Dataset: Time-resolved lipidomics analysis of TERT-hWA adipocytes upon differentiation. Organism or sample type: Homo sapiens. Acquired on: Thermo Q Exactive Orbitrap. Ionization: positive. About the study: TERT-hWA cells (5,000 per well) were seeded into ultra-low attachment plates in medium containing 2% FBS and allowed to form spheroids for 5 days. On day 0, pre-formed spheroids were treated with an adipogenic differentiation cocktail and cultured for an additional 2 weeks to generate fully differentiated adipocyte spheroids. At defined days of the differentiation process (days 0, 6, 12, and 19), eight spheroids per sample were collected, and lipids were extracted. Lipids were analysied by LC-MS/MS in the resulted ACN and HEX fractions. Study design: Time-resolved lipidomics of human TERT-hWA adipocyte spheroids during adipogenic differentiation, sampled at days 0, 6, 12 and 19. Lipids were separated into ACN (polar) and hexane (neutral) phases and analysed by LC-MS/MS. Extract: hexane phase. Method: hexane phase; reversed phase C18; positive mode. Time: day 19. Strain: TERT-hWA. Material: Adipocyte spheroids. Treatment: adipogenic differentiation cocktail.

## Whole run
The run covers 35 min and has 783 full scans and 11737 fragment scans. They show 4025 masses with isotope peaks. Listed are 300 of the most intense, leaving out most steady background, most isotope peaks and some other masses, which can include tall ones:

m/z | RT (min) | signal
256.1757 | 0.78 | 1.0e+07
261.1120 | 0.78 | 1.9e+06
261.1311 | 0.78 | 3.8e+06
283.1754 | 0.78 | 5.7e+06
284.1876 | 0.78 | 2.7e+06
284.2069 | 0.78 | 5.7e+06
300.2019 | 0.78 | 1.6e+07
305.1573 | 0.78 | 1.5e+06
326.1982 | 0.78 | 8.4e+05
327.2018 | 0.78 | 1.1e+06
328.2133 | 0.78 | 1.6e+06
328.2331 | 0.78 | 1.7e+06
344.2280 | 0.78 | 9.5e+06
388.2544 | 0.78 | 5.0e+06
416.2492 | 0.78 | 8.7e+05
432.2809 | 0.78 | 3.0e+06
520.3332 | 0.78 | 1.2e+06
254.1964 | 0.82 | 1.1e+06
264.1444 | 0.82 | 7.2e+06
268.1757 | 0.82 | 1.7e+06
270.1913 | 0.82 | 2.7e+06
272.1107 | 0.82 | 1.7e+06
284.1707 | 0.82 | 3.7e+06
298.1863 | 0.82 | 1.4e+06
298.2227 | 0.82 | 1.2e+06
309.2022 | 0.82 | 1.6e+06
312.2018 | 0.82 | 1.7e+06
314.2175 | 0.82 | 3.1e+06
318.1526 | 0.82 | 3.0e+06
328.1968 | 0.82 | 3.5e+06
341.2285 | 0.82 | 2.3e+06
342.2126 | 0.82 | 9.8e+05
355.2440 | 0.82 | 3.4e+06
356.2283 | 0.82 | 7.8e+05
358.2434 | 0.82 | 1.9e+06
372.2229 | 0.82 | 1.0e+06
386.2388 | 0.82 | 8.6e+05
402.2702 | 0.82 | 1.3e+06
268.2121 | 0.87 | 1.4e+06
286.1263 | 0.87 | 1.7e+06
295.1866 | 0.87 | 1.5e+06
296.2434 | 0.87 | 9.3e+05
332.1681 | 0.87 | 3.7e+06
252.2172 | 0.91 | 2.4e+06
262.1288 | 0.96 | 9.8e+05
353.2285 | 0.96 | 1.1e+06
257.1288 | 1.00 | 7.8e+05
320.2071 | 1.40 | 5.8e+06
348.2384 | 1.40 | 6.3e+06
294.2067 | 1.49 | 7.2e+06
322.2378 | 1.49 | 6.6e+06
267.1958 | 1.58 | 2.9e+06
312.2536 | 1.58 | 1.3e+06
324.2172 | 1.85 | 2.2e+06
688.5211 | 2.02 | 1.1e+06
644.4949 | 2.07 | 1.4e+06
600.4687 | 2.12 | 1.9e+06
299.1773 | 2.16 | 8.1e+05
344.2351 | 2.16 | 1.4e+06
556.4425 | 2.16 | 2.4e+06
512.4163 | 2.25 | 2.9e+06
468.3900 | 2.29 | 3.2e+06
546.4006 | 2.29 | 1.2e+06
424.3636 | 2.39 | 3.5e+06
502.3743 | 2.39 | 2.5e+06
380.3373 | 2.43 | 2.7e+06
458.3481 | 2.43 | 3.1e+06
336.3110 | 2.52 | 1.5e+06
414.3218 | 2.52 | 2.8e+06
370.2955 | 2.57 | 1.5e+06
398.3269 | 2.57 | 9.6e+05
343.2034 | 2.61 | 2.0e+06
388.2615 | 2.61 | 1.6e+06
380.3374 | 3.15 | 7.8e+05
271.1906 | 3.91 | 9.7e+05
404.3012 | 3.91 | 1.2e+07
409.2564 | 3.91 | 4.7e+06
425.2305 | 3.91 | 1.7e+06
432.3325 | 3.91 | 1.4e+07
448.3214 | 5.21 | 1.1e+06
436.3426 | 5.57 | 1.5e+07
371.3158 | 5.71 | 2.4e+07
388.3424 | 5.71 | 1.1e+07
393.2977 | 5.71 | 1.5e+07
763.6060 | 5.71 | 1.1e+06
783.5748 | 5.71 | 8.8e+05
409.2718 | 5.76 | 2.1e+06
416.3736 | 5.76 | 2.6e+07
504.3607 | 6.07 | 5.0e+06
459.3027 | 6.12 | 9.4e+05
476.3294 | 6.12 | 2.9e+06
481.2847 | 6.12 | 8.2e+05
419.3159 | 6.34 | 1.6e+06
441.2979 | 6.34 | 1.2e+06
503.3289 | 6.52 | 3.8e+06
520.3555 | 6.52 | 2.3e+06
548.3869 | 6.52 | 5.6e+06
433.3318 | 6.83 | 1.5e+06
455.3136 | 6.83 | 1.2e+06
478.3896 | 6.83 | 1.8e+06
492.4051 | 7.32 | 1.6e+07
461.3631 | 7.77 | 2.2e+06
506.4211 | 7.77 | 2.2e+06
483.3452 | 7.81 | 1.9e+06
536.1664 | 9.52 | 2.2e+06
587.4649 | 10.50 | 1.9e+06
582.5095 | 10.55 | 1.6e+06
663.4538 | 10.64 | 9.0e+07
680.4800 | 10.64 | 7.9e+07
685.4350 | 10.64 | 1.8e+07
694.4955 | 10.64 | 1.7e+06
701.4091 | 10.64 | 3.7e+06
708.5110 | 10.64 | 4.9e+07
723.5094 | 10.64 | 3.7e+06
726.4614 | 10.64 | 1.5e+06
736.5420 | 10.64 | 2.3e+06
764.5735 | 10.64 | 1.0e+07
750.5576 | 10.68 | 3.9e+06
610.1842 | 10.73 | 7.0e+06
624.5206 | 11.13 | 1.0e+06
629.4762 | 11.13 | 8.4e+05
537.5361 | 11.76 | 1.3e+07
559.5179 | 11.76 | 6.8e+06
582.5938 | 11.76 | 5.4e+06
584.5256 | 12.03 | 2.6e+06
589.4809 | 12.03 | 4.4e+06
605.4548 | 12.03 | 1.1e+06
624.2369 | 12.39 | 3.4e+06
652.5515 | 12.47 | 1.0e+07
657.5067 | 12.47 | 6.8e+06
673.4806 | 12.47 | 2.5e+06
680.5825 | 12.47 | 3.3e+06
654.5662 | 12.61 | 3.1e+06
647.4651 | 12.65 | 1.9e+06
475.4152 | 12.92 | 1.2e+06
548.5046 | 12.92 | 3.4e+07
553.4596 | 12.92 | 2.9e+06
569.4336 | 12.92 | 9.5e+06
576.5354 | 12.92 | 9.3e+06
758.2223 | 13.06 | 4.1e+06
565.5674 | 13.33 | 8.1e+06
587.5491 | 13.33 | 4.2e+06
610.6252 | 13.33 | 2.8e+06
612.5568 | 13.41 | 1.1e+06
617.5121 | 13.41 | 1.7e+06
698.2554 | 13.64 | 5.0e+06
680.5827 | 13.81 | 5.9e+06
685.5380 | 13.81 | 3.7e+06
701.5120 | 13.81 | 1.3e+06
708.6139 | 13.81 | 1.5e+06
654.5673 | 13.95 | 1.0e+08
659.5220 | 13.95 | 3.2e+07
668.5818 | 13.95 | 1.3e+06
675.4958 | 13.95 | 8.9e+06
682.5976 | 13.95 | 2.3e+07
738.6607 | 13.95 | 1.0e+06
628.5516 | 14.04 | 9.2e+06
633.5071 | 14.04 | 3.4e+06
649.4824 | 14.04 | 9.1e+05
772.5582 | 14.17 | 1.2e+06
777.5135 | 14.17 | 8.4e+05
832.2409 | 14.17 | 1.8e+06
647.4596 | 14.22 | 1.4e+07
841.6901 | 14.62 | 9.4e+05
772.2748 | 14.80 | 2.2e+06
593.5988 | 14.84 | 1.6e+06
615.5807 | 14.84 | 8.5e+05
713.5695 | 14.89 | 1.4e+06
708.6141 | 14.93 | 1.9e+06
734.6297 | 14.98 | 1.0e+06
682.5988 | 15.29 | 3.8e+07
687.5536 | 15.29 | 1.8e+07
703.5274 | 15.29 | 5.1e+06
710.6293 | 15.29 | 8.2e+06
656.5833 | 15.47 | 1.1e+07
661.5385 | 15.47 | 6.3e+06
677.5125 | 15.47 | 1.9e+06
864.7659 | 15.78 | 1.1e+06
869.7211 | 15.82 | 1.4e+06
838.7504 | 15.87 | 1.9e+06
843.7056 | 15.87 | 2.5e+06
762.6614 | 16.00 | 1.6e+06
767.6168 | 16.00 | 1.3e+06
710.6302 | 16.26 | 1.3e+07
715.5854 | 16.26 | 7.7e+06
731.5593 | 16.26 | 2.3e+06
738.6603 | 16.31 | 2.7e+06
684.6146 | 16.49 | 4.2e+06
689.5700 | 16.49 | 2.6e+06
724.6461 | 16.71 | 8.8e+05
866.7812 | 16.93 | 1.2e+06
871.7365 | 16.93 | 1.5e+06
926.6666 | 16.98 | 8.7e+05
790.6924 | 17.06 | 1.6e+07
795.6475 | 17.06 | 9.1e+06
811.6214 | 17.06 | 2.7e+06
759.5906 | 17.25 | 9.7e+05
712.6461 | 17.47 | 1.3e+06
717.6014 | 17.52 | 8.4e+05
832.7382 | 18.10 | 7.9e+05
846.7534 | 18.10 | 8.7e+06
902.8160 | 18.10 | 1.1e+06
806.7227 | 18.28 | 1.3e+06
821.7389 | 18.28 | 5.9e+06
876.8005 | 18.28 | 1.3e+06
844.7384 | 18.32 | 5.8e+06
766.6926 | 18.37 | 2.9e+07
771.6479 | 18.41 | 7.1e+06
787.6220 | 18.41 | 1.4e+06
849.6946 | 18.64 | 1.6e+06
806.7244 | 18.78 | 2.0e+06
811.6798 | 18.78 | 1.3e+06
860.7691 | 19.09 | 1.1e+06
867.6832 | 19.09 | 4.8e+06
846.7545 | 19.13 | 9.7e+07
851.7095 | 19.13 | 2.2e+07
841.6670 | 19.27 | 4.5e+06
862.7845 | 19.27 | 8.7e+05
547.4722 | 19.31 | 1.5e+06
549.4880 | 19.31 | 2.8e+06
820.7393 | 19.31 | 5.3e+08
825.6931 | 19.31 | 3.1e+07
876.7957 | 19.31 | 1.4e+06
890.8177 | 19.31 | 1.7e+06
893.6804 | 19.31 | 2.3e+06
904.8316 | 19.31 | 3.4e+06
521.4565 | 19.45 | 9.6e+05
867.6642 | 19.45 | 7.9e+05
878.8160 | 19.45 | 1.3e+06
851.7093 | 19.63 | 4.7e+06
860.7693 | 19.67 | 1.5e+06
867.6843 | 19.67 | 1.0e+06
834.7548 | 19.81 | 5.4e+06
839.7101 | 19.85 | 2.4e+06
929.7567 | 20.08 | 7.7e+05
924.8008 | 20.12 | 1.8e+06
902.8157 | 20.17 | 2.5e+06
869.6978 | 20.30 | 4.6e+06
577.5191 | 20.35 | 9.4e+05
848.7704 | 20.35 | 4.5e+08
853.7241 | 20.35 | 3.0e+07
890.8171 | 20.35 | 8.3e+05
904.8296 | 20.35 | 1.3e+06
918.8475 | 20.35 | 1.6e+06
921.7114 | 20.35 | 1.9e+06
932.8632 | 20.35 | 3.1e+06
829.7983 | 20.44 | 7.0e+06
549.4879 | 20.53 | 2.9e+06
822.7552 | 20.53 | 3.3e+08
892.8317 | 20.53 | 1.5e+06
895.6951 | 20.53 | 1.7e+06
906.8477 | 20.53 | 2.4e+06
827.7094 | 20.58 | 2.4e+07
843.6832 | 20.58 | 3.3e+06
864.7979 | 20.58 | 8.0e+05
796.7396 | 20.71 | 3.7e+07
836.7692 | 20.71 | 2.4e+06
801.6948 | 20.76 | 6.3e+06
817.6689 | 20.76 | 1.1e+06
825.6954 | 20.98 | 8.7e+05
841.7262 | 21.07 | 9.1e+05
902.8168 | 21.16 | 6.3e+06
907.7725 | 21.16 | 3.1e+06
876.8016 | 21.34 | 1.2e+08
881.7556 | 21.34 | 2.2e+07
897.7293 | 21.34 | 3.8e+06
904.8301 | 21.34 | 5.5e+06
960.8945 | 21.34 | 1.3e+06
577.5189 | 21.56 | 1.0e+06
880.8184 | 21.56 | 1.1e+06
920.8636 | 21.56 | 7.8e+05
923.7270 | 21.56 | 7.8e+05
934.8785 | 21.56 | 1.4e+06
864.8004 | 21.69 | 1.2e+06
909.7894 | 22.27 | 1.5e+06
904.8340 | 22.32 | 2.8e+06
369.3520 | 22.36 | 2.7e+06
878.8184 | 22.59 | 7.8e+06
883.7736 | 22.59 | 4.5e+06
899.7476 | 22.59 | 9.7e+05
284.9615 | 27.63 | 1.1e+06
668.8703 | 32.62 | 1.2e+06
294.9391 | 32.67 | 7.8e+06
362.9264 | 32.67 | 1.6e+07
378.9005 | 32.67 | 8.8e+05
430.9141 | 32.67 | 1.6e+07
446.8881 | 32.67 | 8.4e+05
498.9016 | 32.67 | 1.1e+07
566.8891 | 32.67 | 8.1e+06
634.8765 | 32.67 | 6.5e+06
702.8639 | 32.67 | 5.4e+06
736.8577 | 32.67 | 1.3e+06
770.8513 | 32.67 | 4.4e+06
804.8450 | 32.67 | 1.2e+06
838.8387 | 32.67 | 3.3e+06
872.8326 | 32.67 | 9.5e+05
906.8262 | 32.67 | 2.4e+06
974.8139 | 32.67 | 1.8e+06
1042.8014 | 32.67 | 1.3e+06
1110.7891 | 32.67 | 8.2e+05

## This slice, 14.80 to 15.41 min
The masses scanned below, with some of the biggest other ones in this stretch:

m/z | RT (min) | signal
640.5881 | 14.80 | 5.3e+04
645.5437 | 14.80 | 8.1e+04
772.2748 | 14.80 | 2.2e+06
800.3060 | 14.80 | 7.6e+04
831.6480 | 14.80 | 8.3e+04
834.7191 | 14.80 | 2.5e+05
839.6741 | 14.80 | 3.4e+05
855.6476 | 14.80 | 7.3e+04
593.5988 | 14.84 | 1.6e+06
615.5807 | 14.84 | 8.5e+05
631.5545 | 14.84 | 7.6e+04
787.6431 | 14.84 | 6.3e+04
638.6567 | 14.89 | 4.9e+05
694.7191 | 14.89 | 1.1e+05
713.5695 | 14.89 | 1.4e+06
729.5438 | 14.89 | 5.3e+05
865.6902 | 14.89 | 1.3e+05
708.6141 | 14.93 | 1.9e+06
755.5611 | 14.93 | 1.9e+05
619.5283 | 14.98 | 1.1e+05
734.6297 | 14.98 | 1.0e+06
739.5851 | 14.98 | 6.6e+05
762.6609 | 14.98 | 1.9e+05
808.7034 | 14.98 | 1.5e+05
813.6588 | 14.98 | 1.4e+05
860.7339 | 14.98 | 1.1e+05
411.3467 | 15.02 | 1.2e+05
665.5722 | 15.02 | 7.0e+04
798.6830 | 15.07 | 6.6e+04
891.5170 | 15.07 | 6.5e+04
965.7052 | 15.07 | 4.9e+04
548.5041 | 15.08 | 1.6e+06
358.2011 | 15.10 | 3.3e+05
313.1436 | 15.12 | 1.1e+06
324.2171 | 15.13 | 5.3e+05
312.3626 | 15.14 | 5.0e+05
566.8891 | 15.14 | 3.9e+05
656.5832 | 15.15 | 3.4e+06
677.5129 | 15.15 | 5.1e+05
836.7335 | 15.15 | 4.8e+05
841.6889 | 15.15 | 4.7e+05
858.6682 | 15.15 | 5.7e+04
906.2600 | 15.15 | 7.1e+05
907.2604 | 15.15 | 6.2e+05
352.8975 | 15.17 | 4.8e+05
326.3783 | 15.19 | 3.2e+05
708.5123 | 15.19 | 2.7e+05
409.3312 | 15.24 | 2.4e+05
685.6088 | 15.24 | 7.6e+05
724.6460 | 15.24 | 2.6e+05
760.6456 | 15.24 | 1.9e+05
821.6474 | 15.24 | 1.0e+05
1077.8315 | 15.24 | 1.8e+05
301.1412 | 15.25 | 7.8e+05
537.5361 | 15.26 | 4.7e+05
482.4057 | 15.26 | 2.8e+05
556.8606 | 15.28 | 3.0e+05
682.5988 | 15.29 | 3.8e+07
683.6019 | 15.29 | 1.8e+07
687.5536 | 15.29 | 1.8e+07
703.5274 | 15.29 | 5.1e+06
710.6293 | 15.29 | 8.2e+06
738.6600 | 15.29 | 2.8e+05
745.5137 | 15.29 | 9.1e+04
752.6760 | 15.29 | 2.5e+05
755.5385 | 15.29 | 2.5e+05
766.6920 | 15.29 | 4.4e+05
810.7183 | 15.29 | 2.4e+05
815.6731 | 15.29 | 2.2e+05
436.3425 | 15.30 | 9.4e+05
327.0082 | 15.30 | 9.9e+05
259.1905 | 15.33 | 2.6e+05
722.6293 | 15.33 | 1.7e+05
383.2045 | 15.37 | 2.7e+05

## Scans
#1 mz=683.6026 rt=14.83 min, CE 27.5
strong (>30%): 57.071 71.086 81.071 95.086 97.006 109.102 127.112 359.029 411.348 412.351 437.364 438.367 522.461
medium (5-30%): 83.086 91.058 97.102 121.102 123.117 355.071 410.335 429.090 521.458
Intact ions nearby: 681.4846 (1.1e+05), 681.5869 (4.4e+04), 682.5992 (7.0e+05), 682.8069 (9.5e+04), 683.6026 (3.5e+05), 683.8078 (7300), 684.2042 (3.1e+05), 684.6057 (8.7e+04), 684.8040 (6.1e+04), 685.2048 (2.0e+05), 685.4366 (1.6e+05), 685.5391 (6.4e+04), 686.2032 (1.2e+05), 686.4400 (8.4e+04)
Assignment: The ion is C41H80NO6+. The selected precursor is its M+1 isotope peak.

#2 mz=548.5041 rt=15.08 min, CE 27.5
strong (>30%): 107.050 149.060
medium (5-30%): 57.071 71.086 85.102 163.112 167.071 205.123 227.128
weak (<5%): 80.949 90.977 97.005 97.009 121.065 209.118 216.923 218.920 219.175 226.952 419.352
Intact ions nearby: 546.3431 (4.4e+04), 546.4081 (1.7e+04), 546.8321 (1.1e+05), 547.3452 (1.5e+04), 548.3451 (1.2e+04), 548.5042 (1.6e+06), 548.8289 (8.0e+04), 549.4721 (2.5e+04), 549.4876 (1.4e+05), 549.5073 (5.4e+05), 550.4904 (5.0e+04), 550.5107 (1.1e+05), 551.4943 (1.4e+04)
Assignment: [M+NH4]+ of C35H62O3; probably Irganox 1076, CCCCCCCCCCCCCCCCCCOC(=O)CCc1cc(C(C)(C)C)c(O)c(C(C)(C)C)c1 or a near isomer. Class: Fatty Acyls.
Peaks:
  57.071: C4H9+
  71.086: C5H11+
  85.102: C6H13+
  107.050: C7H7O+
  149.060: C9H9O2+
  163.112: C11H15O+
  167.071: C9H11O3+
  205.123: C13H17O2+

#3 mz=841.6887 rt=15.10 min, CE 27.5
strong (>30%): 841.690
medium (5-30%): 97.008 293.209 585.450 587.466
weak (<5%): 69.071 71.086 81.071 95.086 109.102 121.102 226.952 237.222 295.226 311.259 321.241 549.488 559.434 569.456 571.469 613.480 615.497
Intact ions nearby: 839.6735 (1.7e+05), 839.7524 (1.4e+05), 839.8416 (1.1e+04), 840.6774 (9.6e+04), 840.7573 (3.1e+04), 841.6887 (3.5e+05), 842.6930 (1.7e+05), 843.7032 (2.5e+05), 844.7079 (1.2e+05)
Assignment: Best ion formula, uncertain: C51H94NaO7+.
Peaks:
  69.071: C5H9+
  71.086: C5H11+
  81.071: C6H9+
  95.086: C7H11+
  109.102: C8H13+
  121.102: C9H13+
  237.222: C16H29O+
  293.209: C16H30NaO3+
  295.226: C16H32NaO3+
  311.259: C19H35O3+
  321.241: C18H34NaO3+
  559.434: C33H60NaO5+
  569.456: C35H62NaO4+
  585.450: C35H62NaO5+
  587.466: C35H64NaO5+
  615.497: C37H68NaO5+
  841.690: C51H94NaO7+ precursor

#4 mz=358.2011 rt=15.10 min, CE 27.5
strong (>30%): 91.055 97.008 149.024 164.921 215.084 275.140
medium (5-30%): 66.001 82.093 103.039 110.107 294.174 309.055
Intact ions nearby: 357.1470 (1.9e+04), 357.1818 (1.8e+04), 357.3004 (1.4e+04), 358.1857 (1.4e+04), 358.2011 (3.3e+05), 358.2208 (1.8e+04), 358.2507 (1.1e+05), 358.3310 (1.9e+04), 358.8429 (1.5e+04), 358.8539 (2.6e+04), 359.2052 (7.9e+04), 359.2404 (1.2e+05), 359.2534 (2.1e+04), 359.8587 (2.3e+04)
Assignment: Best ion formula, uncertain: C21H28NO4+. This scan alone may not settle the call. Some main peaks are unassigned, so the spectrum may be mixed.

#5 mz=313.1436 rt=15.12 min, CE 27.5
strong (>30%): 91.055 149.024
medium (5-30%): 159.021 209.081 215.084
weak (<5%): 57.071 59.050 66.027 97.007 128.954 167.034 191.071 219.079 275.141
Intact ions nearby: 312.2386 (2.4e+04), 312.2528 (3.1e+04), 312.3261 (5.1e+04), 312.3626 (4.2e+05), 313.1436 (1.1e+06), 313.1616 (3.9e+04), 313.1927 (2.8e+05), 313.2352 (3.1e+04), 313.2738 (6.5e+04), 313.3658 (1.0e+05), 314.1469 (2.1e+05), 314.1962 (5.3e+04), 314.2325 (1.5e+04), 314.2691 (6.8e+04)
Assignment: [M+H]+ of C19H20O4; probably Benzyl butyl phthalate, CCCCOC(=O)c1ccccc1C(=O)OCc1ccccc1 or a near isomer.
Peaks:
  57.071: C4H9+
  91.055: C7H7+
  149.024: C8H5O3+
  209.081: C11H13O4+

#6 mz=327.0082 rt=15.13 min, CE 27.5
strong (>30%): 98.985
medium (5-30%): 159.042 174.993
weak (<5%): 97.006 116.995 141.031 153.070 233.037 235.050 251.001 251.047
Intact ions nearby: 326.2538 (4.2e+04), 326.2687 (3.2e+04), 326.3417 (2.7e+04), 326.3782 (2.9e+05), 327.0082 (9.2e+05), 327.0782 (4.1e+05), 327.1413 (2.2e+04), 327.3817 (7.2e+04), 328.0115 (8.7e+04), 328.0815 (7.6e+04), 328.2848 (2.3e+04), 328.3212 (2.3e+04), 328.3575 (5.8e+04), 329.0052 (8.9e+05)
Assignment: Best ion formula, uncertain: C9H19Cl3O4P+.

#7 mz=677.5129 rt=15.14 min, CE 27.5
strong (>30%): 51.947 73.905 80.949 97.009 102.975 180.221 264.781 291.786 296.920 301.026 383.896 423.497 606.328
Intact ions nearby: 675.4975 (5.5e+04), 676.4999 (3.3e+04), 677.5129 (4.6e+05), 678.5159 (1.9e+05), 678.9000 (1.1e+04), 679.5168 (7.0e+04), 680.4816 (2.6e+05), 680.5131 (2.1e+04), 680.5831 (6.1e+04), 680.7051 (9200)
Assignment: The ion is C39H74KO6+. Another ion of the same compound would help confirm this. Some main peaks are unassigned, so the spectrum may be mixed.

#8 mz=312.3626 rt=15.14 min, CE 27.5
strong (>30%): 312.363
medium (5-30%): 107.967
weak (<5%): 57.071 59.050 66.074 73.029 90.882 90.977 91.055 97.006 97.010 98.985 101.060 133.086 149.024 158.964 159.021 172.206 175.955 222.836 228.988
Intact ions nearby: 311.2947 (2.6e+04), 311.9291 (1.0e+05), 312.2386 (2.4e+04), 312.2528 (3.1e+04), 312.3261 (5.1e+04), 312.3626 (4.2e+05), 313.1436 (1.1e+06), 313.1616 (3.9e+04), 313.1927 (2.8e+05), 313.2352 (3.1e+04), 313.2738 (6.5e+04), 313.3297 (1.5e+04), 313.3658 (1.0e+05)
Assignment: By mass alone: 172.206 C11H26N+, 101.060 C5H9O2+, 91.055 C7H7+, 73.029 C3H5O2+.

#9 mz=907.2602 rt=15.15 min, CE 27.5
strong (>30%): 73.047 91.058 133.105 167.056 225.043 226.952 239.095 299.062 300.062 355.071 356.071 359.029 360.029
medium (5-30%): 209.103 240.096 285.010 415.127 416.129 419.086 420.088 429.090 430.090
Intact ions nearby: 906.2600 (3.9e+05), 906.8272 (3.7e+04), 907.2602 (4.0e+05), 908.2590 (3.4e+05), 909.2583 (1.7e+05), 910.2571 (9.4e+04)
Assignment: Reads as siloxane background ion.

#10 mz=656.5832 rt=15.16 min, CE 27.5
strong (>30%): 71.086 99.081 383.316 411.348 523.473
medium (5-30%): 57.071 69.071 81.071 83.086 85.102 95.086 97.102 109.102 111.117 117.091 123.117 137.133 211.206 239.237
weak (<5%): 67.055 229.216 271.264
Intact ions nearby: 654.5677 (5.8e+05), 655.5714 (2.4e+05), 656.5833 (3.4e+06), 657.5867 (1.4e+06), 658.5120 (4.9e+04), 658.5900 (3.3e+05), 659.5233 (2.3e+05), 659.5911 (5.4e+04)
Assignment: Level 3: TG 36:0 | C39H74O6 | [M+NH4]+.
Peaks:
  57.071: C4H9+
  67.055: C5H7+
  69.071: C5H9+
  71.086: C5H11+
  81.071: C6H9+
  83.086: C6H11+
  85.102: C6H13+
  95.086: C7H11+
  97.102: C7H13+
  99.081: C6H11O+
  109.102: C8H13+
  111.117: C8H15+
  117.091: C6H13O2+
  123.117: C9H15+
  137.133: C10H17+
  211.206: C14H27O+
  239.237: C16H31O+
  383.316: C23H43O4+
  411.348: C25H47O4+
  523.473: C33H63O4+

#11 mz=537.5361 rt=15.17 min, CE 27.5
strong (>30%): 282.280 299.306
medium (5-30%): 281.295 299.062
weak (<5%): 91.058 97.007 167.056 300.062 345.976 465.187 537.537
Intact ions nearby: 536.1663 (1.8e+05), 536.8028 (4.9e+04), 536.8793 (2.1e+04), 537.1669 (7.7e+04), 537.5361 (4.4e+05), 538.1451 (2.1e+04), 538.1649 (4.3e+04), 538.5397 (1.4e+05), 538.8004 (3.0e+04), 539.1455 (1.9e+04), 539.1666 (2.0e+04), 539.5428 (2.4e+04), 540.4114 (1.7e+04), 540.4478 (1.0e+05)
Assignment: [M+H]+ of C34H68N2O2; probably N-[2-(hexadecanoylamino)ethyl]hexadecanamide, CCCCCCCCCCCCCCCC(=O)NCCNC(=O)CCCCCCCCCCCCCCC or a near isomer. Class: Fatty Acyls.
Peaks:
  281.295: C18H37N2+
  282.280: C18H36NO+
  299.306: C18H39N2O+
  537.537: C34H69N2O2+ precursor

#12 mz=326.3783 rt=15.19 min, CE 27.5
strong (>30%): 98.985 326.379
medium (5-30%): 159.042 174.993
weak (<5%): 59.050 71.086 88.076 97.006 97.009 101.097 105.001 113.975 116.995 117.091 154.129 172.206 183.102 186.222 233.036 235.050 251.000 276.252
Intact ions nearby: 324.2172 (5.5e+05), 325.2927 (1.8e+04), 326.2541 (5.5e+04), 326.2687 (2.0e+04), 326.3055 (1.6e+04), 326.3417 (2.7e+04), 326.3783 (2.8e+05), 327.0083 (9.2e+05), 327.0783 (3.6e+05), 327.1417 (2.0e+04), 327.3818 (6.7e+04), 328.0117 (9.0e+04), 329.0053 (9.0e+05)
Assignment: Best ion formula, uncertain: C22H48N+.

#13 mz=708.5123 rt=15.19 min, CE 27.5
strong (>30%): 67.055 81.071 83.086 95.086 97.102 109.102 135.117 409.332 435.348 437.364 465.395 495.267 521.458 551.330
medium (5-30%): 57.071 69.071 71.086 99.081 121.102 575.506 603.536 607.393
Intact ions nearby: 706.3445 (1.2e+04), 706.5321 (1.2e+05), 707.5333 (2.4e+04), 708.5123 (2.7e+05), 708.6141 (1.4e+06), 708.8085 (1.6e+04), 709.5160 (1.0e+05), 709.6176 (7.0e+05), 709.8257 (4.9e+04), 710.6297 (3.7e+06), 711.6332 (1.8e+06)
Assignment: By mass alone: 135.117 C10H15+, 121.102 C9H13+, 109.102 C8H13+, 99.081 C6H11O+, 97.102 C7H13+, 95.086 C7H11+, 83.086 C6H11+, 81.071 C6H9+, 71.086 C5H11+, 69.071 C5H9+, 67.055 C5H7+. Tentative formulas, best first: C44H71NO4P+ 0.24. The spectrum may be mixed.

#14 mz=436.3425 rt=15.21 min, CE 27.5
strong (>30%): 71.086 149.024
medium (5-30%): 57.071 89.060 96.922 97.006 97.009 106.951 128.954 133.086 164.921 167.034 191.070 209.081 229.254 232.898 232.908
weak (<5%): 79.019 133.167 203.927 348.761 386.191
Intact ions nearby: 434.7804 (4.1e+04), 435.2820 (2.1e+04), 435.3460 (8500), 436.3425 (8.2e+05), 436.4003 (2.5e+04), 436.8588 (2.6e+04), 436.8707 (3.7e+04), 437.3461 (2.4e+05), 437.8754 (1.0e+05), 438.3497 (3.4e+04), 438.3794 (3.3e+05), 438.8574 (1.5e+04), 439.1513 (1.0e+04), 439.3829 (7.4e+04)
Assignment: [M+NH4]+ of C26H42O4; a weak lead is Diisononyl phthalate, CC(C)CCCCCCOC(=O)c1ccccc1C(=O)OCCCCCCC(C)C or something close to it.
Structure candidates for C26H42O4 [M+NH4]+, most likely first:
  Diisononyl phthalate, CC(C)CCCCCCOC(=O)c1ccccc1C(=O)OCCCCCCC(C)C, p=26%
  3-O-pentadecyl 1-O-propyl benzene-1,3-dicarboxylate, CCCCCCCCCCCCCCCOC(=O)c1cccc(C(=O)OCCC)c1, p=3%
  Dinonyl phthalate, CCCCCCCCCOC(=O)c1ccccc1C(=O)OCCCCCCCCC, p=3%
  Octyl decyl phthalate, CCCCCCCCCCOC(=O)c1ccccc1C(=O)OCCCCCCCC, p=3%
  other, p=65%
Peaks:
  57.071: C4H9+
  71.086: C5H11+
  149.024: C8H5O3+
  167.034: C8H7O4+
  191.070: C11H11O3+
  209.081: C11H13O4+
  229.254: C15H33O+

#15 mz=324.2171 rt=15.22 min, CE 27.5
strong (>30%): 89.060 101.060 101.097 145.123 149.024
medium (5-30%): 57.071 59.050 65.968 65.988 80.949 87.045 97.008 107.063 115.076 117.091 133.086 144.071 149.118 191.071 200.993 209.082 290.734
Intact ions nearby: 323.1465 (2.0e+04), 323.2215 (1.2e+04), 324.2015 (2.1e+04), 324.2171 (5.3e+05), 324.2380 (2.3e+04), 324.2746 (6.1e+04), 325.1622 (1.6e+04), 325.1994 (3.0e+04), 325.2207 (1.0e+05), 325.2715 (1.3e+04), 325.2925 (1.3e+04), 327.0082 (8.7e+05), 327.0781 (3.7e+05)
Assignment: [M+NH4]+ of C18H26O4; a weak lead is Dipentyl phthalate, CCCCCOC(=O)c1ccccc1C(=O)OCCCCC or something close to it.
Peaks:
  57.071: C4H9+
  59.050: C3H7O+
  87.045: C4H7O2+
  101.060: C5H9O2+
  101.097: C6H13O+
  115.076: C6H11O2+
  117.091: C6H13O2+
  145.123: C8H17O2+
  149.024: C8H5O3+
  149.118: C7H17O3+
  209.082: C11H13O4+

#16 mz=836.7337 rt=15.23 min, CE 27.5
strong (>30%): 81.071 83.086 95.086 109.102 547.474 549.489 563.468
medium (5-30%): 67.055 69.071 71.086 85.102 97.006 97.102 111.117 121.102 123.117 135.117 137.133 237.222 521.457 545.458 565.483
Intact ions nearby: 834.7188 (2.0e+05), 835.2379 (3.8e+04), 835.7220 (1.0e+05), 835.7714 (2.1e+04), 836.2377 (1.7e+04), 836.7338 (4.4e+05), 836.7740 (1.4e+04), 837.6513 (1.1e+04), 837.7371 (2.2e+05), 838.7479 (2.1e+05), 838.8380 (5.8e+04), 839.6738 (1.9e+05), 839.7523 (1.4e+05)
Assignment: Best ion formula, uncertain: C51H98NO7+.
Peaks:
  67.055: C5H7+
  69.071: C5H9+
  71.086: C5H11+
  81.071: C6H9+
  83.086: C6H11+
  85.102: C6H13+
  95.086: C7H11+
  97.102: C7H13+
  109.102: C8H13+
  111.117: C8H15+
  121.102: C9H13+
  123.117: C9H15+
  135.117: C10H15+
  137.133: C10H17+
  237.222: C16H29O+
  521.457: C33H61O4+
  547.474: C35H63O4+
  549.489: C35H65O4+
  563.468: C35H63O5+
  565.483: C35H65O5+

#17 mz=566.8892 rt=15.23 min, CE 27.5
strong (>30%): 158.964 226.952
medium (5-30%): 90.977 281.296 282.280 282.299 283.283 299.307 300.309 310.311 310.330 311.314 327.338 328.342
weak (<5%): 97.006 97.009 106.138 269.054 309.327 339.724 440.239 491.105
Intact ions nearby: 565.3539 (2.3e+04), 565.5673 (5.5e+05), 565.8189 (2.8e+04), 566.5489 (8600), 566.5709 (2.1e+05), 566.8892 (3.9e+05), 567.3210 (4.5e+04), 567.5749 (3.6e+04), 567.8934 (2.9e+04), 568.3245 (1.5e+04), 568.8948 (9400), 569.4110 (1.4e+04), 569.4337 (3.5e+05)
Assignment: Reads as salt cluster ion.

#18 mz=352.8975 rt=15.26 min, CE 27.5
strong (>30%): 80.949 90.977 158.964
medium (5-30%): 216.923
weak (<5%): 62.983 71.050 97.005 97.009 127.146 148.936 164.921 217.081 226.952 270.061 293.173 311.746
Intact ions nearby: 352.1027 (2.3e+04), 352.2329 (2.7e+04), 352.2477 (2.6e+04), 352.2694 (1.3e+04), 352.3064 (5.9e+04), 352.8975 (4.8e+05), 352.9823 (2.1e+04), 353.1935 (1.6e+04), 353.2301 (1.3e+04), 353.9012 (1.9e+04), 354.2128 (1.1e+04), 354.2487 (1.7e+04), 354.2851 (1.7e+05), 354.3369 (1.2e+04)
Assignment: Reads as inorganic or metal-containing ion.

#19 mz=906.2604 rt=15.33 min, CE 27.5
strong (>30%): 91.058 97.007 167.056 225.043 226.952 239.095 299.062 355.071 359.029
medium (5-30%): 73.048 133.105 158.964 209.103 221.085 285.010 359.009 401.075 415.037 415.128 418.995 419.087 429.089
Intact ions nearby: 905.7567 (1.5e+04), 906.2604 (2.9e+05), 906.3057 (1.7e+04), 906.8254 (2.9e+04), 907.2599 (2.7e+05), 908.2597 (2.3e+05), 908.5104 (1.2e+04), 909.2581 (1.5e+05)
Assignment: Reads as siloxane background ion.

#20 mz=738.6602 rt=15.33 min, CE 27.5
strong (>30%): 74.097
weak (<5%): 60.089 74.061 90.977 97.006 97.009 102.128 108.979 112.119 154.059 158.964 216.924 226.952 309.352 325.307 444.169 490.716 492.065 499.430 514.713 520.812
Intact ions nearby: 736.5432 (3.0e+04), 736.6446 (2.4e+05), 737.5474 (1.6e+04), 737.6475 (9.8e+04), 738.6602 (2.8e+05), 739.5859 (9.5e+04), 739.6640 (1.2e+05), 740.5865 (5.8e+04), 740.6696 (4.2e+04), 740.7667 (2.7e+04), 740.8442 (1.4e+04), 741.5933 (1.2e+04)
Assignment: By mass alone: 74.097 C4H12N+. Tentative formulas, best first: C45H88NO6+ 0.42.

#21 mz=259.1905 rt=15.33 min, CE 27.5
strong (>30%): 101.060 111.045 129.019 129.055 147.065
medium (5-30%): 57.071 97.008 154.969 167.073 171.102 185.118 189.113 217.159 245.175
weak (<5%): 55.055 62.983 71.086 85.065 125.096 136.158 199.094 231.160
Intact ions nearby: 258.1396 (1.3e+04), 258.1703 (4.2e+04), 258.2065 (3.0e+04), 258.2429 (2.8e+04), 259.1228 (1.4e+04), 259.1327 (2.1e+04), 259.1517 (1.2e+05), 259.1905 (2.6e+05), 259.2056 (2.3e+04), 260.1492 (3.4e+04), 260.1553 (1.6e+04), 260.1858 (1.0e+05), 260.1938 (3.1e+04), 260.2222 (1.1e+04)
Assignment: Ion C14H27O4+, likely [M+H]+ of C14H26O4; structure open.
Peaks:
  55.055: C4H7+
  57.071: C4H9+
  101.060: C5H9O2+
  111.045: C6H7O2+
  129.055: C6H9O3+
  147.065: C6H11O4+
  171.102: C9H15O3+ (loss of C5H12O)
  185.118: C10H17O3+ (loss of C4H10O)
  189.113: C9H17O4+ (loss of C5H10)
  245.175: C13H25O4+ (loss of CH2)

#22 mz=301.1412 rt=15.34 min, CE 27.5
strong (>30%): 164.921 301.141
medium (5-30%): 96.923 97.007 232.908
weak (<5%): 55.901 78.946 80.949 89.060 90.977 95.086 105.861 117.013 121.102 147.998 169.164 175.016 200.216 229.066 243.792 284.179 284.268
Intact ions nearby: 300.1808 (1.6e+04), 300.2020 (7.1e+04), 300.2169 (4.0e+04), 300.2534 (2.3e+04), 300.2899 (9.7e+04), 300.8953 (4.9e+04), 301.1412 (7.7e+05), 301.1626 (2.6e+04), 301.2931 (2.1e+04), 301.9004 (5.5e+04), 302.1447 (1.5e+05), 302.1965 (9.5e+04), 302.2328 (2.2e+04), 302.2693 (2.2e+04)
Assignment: The ion is C16H22NaO4+. Another ion of the same compound would help confirm this.

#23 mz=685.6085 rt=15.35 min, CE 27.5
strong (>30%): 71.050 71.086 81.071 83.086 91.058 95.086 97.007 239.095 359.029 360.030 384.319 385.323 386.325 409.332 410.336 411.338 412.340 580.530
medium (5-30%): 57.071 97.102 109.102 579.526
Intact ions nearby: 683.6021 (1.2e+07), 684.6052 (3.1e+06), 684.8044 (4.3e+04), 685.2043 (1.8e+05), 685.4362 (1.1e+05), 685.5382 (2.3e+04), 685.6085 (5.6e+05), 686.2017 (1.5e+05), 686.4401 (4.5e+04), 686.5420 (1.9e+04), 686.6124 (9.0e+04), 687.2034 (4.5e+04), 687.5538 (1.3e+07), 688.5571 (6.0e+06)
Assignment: By mass alone: 109.102 C8H13+, 97.102 C7H13+, 95.086 C7H11+, 83.086 C6H11+, 81.071 C6H9+, 71.050 C4H7O+.

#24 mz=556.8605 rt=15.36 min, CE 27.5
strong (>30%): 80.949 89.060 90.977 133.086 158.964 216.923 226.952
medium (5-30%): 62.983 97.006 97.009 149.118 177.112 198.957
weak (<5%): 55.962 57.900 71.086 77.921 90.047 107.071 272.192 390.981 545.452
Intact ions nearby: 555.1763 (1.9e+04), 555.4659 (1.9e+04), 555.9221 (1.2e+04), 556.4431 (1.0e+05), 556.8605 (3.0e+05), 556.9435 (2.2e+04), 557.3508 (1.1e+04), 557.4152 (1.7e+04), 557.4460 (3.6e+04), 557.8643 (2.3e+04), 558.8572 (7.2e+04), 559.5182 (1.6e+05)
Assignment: Reads as inorganic or metal-containing ion.

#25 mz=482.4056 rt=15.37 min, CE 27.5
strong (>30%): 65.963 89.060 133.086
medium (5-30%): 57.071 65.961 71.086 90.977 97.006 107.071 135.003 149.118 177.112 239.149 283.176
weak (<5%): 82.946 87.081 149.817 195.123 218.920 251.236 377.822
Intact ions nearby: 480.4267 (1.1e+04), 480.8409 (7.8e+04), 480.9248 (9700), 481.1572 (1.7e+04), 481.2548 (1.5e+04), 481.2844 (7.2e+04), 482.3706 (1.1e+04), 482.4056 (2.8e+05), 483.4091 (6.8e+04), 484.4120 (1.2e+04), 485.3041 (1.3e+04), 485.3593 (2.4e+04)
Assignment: Ion C25H56NO7+, likely [M+NH4]+ of C25H52O7; structure open.
Structure candidates for C25H52O7 [M+NH4]+, most likely first:
  CCCCCCCCCCCCCOCCOCCOCCOCCOCCOCCO, p=27%
  CCCCCCCCCCCC(C)OCCOCCOCCOCCOCCOCCO (in silico), p=8%
  other, p=65%
Peaks:
  57.071: C4H9+
  71.086: C5H11+
  87.081: C5H11O+
  107.071: C4H11O3+
  149.118: C7H17O3+
  283.176: C12H27O7+

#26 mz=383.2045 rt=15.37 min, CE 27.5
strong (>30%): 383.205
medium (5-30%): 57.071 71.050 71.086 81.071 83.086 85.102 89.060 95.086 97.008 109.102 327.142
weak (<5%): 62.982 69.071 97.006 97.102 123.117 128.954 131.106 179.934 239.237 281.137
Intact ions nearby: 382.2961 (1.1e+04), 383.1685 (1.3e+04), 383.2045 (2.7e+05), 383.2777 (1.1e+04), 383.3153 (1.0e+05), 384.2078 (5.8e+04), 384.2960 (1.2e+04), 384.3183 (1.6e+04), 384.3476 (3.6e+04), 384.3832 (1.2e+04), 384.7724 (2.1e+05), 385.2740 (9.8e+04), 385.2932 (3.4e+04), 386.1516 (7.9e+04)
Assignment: [M+Na]+ of C18H32O7, probably Tributyl citrate, CCCCOC(=O)CC(O)(CC(=O)OCCCC)C(=O)OCCCC. This scan alone may not settle the call.
Structure candidates for C18H32O7 [M+Na]+, most likely first:
  Tributyl citrate, CCCCOC(=O)CC(O)(CC(=O)OCCCC)C(=O)OCCCC, p=81%
  tris(2-methylpropyl) 2-hydroxypropane-1,2,3-tricarboxylate, CC(C)COC(=O)CC(O)(CC(=O)OCC(C)C)C(=O)OCC(C)C, p=4%
  other, p=15%
Peaks:
  57.071: C4H9+
  69.071: C5H9+
  71.050: C4H7O+
  71.086: C5H11+
  81.071: C6H9+
  83.086: C6H11+
  85.102: C6H13+
  89.060: C4H9O2+
  95.086: C7H11+
  97.102: C7H13+
  109.102: C8H13+
  123.117: C9H15+
  281.137: C13H22NaO5+
  327.142: C14H24NaO7+ (loss of C4H8)
  383.205: C18H32NaO7+ precursor

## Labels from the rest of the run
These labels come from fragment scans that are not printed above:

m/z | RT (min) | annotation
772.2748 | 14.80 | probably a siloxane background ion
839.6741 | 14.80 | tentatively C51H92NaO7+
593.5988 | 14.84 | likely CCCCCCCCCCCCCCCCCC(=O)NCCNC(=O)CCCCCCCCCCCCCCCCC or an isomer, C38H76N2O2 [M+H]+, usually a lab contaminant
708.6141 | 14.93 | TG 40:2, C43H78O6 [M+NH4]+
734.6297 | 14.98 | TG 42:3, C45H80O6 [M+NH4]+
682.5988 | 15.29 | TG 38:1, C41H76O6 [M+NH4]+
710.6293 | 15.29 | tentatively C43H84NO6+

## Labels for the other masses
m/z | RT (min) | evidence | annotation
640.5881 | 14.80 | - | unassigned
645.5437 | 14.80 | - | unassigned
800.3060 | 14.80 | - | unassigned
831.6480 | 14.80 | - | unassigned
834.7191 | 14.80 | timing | probably [M+NH4]+ of the molecule that gives 839.6741 (tentatively C51H92O7)
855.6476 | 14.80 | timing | probably [M+K]+ of the molecule that gives 839.6741 (tentatively C51H92O7)
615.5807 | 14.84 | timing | probably [M+Na]+ of the molecule that gives 593.5988 (C38H76N2O2), usually a lab contaminant
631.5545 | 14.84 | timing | probably [M+K]+ of the molecule that gives 593.5988 (C38H76N2O2), usually a lab contaminant
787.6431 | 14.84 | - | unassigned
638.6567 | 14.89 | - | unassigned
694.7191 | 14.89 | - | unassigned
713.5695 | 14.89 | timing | probably [M+Na]+ of the molecule that gives 708.6141 (TG 40:2)
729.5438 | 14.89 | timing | probably [M+K]+ of the molecule that gives 708.6141 (TG 40:2)
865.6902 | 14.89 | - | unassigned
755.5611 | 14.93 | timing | probably [M+K]+ of the molecule that gives 734.6297 (TG 42:3)
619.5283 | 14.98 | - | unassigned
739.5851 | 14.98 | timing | probably [M+Na]+ of the molecule that gives 734.6297 (TG 42:3)
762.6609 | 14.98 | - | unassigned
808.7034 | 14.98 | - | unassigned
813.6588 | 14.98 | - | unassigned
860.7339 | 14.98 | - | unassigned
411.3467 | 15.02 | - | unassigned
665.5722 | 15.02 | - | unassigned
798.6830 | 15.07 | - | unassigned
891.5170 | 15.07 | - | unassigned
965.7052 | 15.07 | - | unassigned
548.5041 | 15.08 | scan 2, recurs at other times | likely Irganox 1076 or an isomer, C35H62O3 [M+NH4]+, usually a lab contaminant (perhaps background, or a peak's tail)
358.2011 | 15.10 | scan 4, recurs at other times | tentatively C21H28NO4+ (the spectrum may be mixed) (perhaps background, or a peak's tail)
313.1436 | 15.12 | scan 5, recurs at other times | likely Benzyl butyl phthalate or an isomer, C19H20O4 [M+H]+, usually a lab contaminant (perhaps background, or a peak's tail)
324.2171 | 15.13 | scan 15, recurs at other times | tentatively Dipentyl phthalate or an isomer, C18H26O4 [M+NH4]+, usually a lab contaminant (perhaps background, or a peak's tail)
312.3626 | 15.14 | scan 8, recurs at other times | unassigned (perhaps background, or a peak's tail)
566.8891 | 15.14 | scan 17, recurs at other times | probably a salt cluster ion (perhaps background, or a peak's tail)
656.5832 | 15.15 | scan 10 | TG 36:0, C39H74O6 [M+NH4]+
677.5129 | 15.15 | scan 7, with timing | probably [M+K]+ of the molecule that gives 656.5832 (TG 36:0)
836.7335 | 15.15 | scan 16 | tentatively C51H98NO7+
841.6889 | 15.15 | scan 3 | tentatively C51H94NaO7+
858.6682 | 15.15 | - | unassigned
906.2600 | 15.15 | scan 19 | probably a siloxane background ion
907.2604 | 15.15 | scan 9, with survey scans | probably an isotope peak of 906.2600
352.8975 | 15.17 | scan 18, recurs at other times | probably an inorganic or metal-containing ion (perhaps background, or a peak's tail)
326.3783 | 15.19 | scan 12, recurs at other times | tentatively C22H48N+ (perhaps background, or a peak's tail)
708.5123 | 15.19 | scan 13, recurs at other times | unassigned (perhaps background, or a peak's tail)
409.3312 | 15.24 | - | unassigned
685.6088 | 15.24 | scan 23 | unassigned
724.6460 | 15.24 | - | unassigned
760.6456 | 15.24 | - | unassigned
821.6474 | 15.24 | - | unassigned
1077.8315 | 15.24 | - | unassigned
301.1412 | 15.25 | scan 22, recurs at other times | probably C16H22NaO4+ (perhaps background, or a peak's tail)
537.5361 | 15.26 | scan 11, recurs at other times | likely N-[2-(hexadecanoylamino)ethyl]hexadecanamide or an isomer, C34H68N2O2 [M+H]+, usually a lab contaminant (perhaps background, or a peak's tail)
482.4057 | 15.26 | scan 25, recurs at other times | probably C25H52O7 [M+NH4]+ (perhaps background, or a peak's tail)
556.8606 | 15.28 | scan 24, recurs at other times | probably an inorganic or metal-containing ion (perhaps background, or a peak's tail)
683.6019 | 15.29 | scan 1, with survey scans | probably an isotope peak of 682.5988
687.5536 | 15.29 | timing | probably [M+Na]+ of the molecule that gives 682.5988 (TG 38:1)
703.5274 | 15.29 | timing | probably [M+K]+ of the molecule that gives 682.5988 (TG 38:1)
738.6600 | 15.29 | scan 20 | unassigned
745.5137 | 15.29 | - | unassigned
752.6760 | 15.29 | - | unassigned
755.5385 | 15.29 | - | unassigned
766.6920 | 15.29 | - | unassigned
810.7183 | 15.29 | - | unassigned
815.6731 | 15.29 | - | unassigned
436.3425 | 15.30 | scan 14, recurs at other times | tentatively Diisononyl phthalate or an isomer, C26H42O4 [M+NH4]+, usually a lab contaminant (perhaps background, or a peak's tail)
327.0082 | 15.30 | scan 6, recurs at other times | tentatively C9H19Cl3O4P+ (perhaps background, or a peak's tail)
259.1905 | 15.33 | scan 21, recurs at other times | probably C14H26O4 [M+H]+ (perhaps background, or a peak's tail)
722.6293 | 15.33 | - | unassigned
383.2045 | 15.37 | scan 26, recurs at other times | likely Tributyl citrate, C18H32O7 [M+Na]+, usually a lab contaminant (perhaps background, or a peak's tail)

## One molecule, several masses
- At 14.80 min, 3 masses probably come from one molecule, C51H92O7: 839.6741 [M+Na]+, 834.7191 [M+NH4]+ and 855.6476 [M+K]+.
- At 14.84 min, 3 masses probably come from one molecule, likely CCCCCCCCCCCCCCCCCC(=O)NCCNC(=O)CCCCCCCCCCCCCCCCC or an isomer (C38H76N2O2), usually a lab contaminant: 593.5988 [M+H]+, 615.5807 [M+Na]+ and 631.5545 [M+K]+.
- At 14.93 min, 3 masses probably come from one molecule, TG 40:2 (C43H78O6): 708.6141 [M+NH4]+, 713.5695 [M+Na]+ and 729.5438 [M+K]+.
- At 14.98 min, 3 masses probably come from one molecule, TG 42:3 (C45H80O6): 734.6297 [M+NH4]+, 739.5851 [M+Na]+ and 755.5611 [M+K]+.
- At 15.15 min, 2 masses probably come from one molecule, TG 36:0 (C39H74O6): 656.5832 [M+NH4]+ and 677.5129 [M+K]+.
- At 15.29 min, 3 masses probably come from one molecule, TG 38:1 (C41H76O6): 682.5988 [M+NH4]+, 687.5536 [M+Na]+ and 703.5274 [M+K]+.